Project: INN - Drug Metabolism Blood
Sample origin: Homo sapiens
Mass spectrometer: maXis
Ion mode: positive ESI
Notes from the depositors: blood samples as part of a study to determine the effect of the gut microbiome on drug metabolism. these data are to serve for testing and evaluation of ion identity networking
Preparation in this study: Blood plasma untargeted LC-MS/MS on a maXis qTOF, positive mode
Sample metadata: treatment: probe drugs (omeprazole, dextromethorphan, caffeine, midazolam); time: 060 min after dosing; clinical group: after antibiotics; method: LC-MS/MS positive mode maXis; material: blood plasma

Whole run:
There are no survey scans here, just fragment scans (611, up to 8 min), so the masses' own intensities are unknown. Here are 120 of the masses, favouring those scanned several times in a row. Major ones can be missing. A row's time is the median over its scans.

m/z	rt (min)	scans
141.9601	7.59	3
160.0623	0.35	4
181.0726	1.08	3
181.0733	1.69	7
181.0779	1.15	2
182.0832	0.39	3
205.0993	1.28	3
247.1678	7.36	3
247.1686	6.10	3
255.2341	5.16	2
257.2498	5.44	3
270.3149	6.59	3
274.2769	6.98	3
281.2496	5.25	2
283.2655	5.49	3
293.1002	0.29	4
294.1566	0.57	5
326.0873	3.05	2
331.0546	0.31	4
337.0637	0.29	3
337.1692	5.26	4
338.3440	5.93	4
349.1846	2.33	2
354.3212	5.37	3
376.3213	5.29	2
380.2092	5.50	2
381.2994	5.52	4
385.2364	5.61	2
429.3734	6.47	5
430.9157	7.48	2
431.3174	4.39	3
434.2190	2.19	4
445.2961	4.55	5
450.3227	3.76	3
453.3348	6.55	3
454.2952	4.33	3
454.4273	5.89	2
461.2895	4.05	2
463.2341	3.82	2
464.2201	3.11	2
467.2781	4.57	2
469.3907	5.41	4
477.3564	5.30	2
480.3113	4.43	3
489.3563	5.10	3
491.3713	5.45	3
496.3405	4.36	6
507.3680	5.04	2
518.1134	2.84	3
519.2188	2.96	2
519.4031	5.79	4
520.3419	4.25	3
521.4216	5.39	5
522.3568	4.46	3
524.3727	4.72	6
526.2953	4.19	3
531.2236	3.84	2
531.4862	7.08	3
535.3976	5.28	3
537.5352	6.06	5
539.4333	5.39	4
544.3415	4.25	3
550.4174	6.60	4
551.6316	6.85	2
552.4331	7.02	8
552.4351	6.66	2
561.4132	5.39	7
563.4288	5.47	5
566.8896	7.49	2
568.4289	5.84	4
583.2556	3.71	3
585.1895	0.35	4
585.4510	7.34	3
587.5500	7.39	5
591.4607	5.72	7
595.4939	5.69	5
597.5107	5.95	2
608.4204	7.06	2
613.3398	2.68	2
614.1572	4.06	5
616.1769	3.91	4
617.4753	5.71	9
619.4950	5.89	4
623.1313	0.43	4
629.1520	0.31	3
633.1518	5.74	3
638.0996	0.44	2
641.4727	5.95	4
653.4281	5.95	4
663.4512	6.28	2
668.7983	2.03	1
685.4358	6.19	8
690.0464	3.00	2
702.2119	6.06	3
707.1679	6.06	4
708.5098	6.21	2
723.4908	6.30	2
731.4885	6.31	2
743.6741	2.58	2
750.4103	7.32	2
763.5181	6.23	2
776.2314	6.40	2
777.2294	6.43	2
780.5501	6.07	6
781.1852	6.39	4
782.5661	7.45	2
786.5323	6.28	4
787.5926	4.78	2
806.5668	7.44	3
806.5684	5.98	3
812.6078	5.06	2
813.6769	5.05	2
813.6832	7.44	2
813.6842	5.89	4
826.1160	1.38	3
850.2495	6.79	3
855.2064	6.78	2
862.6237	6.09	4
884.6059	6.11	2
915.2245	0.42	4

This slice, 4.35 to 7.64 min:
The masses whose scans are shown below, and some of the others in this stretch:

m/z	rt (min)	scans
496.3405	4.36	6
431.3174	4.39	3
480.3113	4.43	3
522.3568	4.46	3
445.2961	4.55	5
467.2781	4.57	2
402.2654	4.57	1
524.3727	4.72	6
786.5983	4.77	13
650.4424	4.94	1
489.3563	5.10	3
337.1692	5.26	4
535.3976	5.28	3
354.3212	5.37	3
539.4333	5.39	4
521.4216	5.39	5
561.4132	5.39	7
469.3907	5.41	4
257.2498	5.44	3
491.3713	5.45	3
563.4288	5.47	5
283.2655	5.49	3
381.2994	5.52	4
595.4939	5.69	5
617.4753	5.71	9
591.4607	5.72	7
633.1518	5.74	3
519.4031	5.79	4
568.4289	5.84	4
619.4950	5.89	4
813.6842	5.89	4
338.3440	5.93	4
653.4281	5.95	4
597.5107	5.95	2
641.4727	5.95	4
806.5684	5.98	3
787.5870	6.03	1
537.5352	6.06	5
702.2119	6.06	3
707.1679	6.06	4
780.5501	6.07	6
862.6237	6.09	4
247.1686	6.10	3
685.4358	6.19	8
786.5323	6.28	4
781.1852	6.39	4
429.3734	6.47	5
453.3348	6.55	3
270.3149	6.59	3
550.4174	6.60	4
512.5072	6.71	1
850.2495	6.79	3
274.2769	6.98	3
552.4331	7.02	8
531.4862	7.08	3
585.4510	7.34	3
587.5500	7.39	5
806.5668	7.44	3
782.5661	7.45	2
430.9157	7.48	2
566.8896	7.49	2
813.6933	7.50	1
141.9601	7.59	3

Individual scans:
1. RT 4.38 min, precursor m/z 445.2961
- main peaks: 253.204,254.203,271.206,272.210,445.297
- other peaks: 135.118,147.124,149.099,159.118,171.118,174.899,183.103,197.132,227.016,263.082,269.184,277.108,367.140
Best ion formula, uncertain: C27H41O5+. Likely class: Steroids and steroid derivatives.
Peak formulas, by exact mass: 135.118 C10H15+ | 159.118 C12H15+ | 171.118 C13H15+ | 183.103 C10H15O3+ | 197.132 C15H17+ | 271.206 C19H27O+ loss of C8H14O4 | 277.108 C15H17O5+ loss of C12H24 | 445.297 C27H41O5+ (precursor)
Possible structures for C27H40O5 [M+H]+ (probability): 19% CC12CCC3C(CC=C4CC(OC(=O)CCCCCCC(=O)O)CCC43C)C1CCC2=O | 9% CCCCCC(=O)OC1C=C2CC(OC(C)=O)CCC2(C)C2CCC3(C)C(=O)CCC3C12 | 4% CC1COC2(OC3CC4C5CC(=O)C6CC(O)CCC6(C)C5CCC4(C)C3C2C)C(=O)C1 | 68% none of these

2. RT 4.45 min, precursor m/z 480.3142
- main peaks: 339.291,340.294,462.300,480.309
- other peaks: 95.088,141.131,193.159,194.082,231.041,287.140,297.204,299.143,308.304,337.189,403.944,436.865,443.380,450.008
Tentatively the lipid LPE 18:1 (C23H46NO7P, [M+H]+). This scan alone may not settle the call.
Peak formulas, by exact mass: 193.159 C13H21O+ | 194.082 C10H12NO3+ | 231.041 C9H12O5P+ | 297.204 C17H29O4+ | 339.291 C21H39O3+ loss of C2H8NO4P | 462.300 C23H45NO6P+ loss of H2O | 480.309 C23H47NO7P+ (precursor)

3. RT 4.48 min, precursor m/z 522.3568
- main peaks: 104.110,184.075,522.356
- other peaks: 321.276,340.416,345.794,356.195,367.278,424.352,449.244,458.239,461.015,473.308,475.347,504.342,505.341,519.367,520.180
The ion is C26H53NO7P+.

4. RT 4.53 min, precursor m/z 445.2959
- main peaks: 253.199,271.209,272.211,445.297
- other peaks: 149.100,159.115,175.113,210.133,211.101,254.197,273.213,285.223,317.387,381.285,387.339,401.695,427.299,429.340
The ion is C27H41O5+. This scan alone may not settle the call.

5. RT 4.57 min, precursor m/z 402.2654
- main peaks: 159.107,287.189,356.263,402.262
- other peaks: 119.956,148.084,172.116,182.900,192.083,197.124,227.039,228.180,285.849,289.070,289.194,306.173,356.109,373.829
Mass differences fit CH2O2 to 356.263. Formula candidates: C21H40NO4S+ 0.12. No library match.

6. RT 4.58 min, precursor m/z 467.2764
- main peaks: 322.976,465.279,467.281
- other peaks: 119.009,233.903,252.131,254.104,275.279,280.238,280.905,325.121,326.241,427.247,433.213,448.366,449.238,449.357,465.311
Best ion formula, uncertain: C27H40NaO5+. This ion alone may not settle the call.

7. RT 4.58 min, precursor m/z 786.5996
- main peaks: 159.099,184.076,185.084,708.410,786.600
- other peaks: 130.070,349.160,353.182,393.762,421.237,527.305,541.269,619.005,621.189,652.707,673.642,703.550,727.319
Best ion formula, uncertain: C44H85NO8P+.

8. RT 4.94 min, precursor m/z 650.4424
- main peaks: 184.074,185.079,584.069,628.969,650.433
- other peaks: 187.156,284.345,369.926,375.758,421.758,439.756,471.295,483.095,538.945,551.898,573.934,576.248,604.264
Tentatively the lipid PC 25:1;O (C33H64NO9P, [M+H]+).

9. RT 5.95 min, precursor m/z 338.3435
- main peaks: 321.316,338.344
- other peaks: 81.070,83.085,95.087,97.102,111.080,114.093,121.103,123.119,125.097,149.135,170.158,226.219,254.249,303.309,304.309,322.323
Tentatively the lipid FA 22:1 amide (C22H43NO, [M+H]+).
Peak formulas, by exact mass: 81.070 C6H9+ | 83.085 C6H11+ | 95.087 C7H11+ | 97.102 C7H13+ | 111.080 C7H11O+ | 114.093 C6H12NO+ | 123.119 C9H15+ | 125.097 C8H13O+ | 254.249 C16H32NO+ loss of C6H12 | 321.316 C22H41O+ loss of NH3 | 338.344 C22H44NO+ (precursor)

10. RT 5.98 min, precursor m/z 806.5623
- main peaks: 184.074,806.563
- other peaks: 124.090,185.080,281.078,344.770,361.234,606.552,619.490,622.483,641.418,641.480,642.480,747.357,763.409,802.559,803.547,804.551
Tentatively the lipid PC 38:6 (C46H80NO8P, [M+H]+). This scan alone may not settle the call.
Peak formulas, by exact mass: 361.234 C22H33O4+ | 641.418 C35H62O8P+ loss of C11H19N | 806.563 C46H81NO8P+ (precursor)

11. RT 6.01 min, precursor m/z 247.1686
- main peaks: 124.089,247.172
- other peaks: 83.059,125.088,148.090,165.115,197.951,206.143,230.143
Best ion formula, uncertain: C12H19N6+. This scan alone may not settle the call.
Peak formulas, by exact mass: 83.059 C4H7N2+ loss of C8H12N4 | 124.089 C6H10N3+ loss of C6H9N3 | 165.115 C8H13N4+ loss of C4H6N2

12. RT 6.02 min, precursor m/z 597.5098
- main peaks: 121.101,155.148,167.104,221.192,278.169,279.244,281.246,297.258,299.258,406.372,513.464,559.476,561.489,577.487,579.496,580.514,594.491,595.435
Best ion formula, uncertain: C36H69O6+.

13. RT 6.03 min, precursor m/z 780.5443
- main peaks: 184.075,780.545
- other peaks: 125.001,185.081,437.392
Tentatively the lipid PC 36:5 (C44H78NO8P, [M+H]+). This scan alone may not settle the call.
Peak formulas, by exact mass: 125.001 C2H6O4P+ | 780.545 C44H79NO8P+ (precursor)

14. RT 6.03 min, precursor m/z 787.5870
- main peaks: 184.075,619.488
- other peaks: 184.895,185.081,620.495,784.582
Best ion formula, uncertain: C43H84N2O8P+. This scan alone may not settle the call.

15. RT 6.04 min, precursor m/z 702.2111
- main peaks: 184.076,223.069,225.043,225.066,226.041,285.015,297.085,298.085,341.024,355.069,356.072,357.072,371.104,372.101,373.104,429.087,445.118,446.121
Likely siloxane background ion.

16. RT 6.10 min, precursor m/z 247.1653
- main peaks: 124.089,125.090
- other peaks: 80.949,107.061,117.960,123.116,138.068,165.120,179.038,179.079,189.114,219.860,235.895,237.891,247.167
Best ion formula, uncertain: C11H23N2O4+.
Peak formulas, by exact mass: 123.116 C9H15+ loss of C2H8N2O4 | 247.167 C11H23N2O4+ (precursor)

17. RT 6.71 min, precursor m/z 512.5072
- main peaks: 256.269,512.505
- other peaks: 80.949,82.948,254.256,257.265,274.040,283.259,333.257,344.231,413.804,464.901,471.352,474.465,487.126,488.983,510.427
Best ion formula, uncertain: C32H66NO3+. This scan alone may not settle the call.

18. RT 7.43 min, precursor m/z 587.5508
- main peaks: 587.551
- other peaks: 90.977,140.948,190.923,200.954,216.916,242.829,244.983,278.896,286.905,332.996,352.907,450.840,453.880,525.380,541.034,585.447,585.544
Best ion formula, uncertain: C36H72N2NaO2+. This ion alone may not settle the call.

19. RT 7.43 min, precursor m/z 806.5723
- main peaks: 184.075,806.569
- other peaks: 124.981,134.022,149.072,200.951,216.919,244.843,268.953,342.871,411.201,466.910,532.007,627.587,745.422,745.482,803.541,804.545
Ion C46H81NO8P+, likely [M+H]+ of C46H80NO8P; structure open.
Peak formulas, by exact mass: 134.022 C7H4NO2+ | 806.569 C46H81NO8P+ (precursor)

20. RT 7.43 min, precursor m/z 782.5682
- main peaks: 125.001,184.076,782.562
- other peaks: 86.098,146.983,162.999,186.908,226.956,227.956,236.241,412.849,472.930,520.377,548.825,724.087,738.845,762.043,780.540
Tentatively the lipid PC 36:4 (C44H80NO8P, [M+H]+).
Peak formulas, by exact mass: 86.098 C5H12N+ | 125.001 C2H6O4P+ | 146.983 C4H4O4P+ | 162.999 CH8O7P+ | 184.076 C12H10NO+ | 520.377 C27H55NO6P+ | 782.562 C44H81NO8P+ (precursor)

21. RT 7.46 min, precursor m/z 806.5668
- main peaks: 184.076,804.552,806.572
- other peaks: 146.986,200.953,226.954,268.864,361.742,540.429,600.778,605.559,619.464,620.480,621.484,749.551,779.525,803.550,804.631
Ion C46H81NO8P+, likely [M+H]+ of C46H80NO8P; structure open. Likely class: Glycerophospholipids.
Peak formulas, by exact mass: 146.986 C4H4O4P+ | 184.076 C12H10NO+ | 620.480 C37H67NO4P+ loss of C9H14O4 | 806.572 C46H81NO8P+ (precursor)

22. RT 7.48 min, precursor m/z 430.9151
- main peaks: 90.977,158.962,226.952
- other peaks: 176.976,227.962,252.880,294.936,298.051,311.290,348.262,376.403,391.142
Likely salt cluster ion.

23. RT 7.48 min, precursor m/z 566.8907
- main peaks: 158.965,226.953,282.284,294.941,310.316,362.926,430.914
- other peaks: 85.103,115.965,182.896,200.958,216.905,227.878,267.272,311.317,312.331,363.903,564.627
Likely salt cluster ion.

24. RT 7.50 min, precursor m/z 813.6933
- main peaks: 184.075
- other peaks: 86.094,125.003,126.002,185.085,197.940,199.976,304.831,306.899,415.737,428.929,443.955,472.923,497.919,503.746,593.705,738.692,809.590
Tentatively the lipid SM 42:2;O2 (C47H93N2O6P, [M+H]+). This scan alone may not settle the call.

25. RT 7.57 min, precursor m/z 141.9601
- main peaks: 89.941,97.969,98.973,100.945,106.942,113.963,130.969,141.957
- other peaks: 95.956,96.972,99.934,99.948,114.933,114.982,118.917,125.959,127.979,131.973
Likely inorganic or metal-containing ion.

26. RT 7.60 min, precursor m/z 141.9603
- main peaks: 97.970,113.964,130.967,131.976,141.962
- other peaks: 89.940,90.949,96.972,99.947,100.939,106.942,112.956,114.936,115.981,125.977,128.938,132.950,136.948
Likely inorganic or metal-containing ion.

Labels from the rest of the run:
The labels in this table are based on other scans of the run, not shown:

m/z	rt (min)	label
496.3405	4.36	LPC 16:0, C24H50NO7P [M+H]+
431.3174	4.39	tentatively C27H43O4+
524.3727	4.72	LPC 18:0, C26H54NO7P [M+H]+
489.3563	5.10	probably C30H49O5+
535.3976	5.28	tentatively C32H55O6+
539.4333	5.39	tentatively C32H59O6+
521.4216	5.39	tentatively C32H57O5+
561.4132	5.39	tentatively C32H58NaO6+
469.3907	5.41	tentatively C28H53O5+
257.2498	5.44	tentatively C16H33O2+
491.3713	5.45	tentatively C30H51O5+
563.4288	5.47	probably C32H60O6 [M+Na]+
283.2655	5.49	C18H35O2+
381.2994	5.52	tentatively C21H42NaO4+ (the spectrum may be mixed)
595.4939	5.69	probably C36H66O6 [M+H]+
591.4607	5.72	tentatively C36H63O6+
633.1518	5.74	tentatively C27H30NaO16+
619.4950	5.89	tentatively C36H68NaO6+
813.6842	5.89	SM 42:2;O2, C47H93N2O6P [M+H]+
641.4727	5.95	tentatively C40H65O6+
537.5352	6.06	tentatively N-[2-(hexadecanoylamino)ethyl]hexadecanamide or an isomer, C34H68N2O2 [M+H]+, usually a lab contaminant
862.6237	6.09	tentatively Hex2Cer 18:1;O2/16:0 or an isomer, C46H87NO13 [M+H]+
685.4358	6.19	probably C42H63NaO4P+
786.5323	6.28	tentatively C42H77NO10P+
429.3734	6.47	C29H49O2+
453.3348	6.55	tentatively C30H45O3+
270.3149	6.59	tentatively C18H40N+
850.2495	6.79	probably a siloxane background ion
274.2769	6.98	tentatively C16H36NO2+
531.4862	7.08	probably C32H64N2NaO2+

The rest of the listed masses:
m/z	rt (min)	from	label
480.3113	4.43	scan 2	tentatively LPE 18:1, C23H46NO7P [M+H]+
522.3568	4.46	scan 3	probably C26H53NO7P+
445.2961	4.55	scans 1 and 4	tentatively C27H41O5+
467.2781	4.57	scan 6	tentatively C27H40NaO5+
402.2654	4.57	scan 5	not assigned
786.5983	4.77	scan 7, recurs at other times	tentatively C44H85NO8P+ (perhaps background, or a peak's tail)
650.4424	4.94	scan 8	tentatively PC 25:1;O, C33H64NO9P [M+H]+
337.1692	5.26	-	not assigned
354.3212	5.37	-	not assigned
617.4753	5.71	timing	probably [M+Na]+ of the molecule that gives 595.4939 (C36H66O6)
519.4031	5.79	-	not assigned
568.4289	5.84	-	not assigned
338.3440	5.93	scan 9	tentatively FA 22:1 amide, C22H43NO [M+H]+, usually a lab contaminant
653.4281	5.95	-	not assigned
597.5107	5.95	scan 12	tentatively C36H69O6+
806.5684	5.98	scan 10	tentatively PC 38:6, C46H80NO8P [M+H]+
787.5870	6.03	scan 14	tentatively C43H84N2O8P+
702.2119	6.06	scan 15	probably a siloxane background ion
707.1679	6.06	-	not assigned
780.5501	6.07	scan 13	tentatively PC 36:5, C44H78NO8P [M+H]+
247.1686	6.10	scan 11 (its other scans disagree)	tentatively C12H19N6+
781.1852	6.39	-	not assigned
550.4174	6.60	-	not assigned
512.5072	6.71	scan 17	tentatively C32H66NO3+
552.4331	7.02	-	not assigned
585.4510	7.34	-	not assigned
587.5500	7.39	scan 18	tentatively C36H72N2NaO2+
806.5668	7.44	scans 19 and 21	probably C46H80NO8P [M+H]+
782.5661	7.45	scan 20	tentatively PC 36:4, C44H80NO8P [M+H]+
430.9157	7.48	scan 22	probably a salt cluster ion
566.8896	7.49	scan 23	probably a salt cluster ion
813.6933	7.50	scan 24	tentatively SM 42:2;O2, C47H93N2O6P [M+H]+
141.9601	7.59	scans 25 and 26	probably an inorganic or metal-containing ion

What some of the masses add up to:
- At 5.69 min, 2 masses probably come from one molecule, C36H66O6: 595.4939 [M+H]+ and 617.4753 [M+Na]+.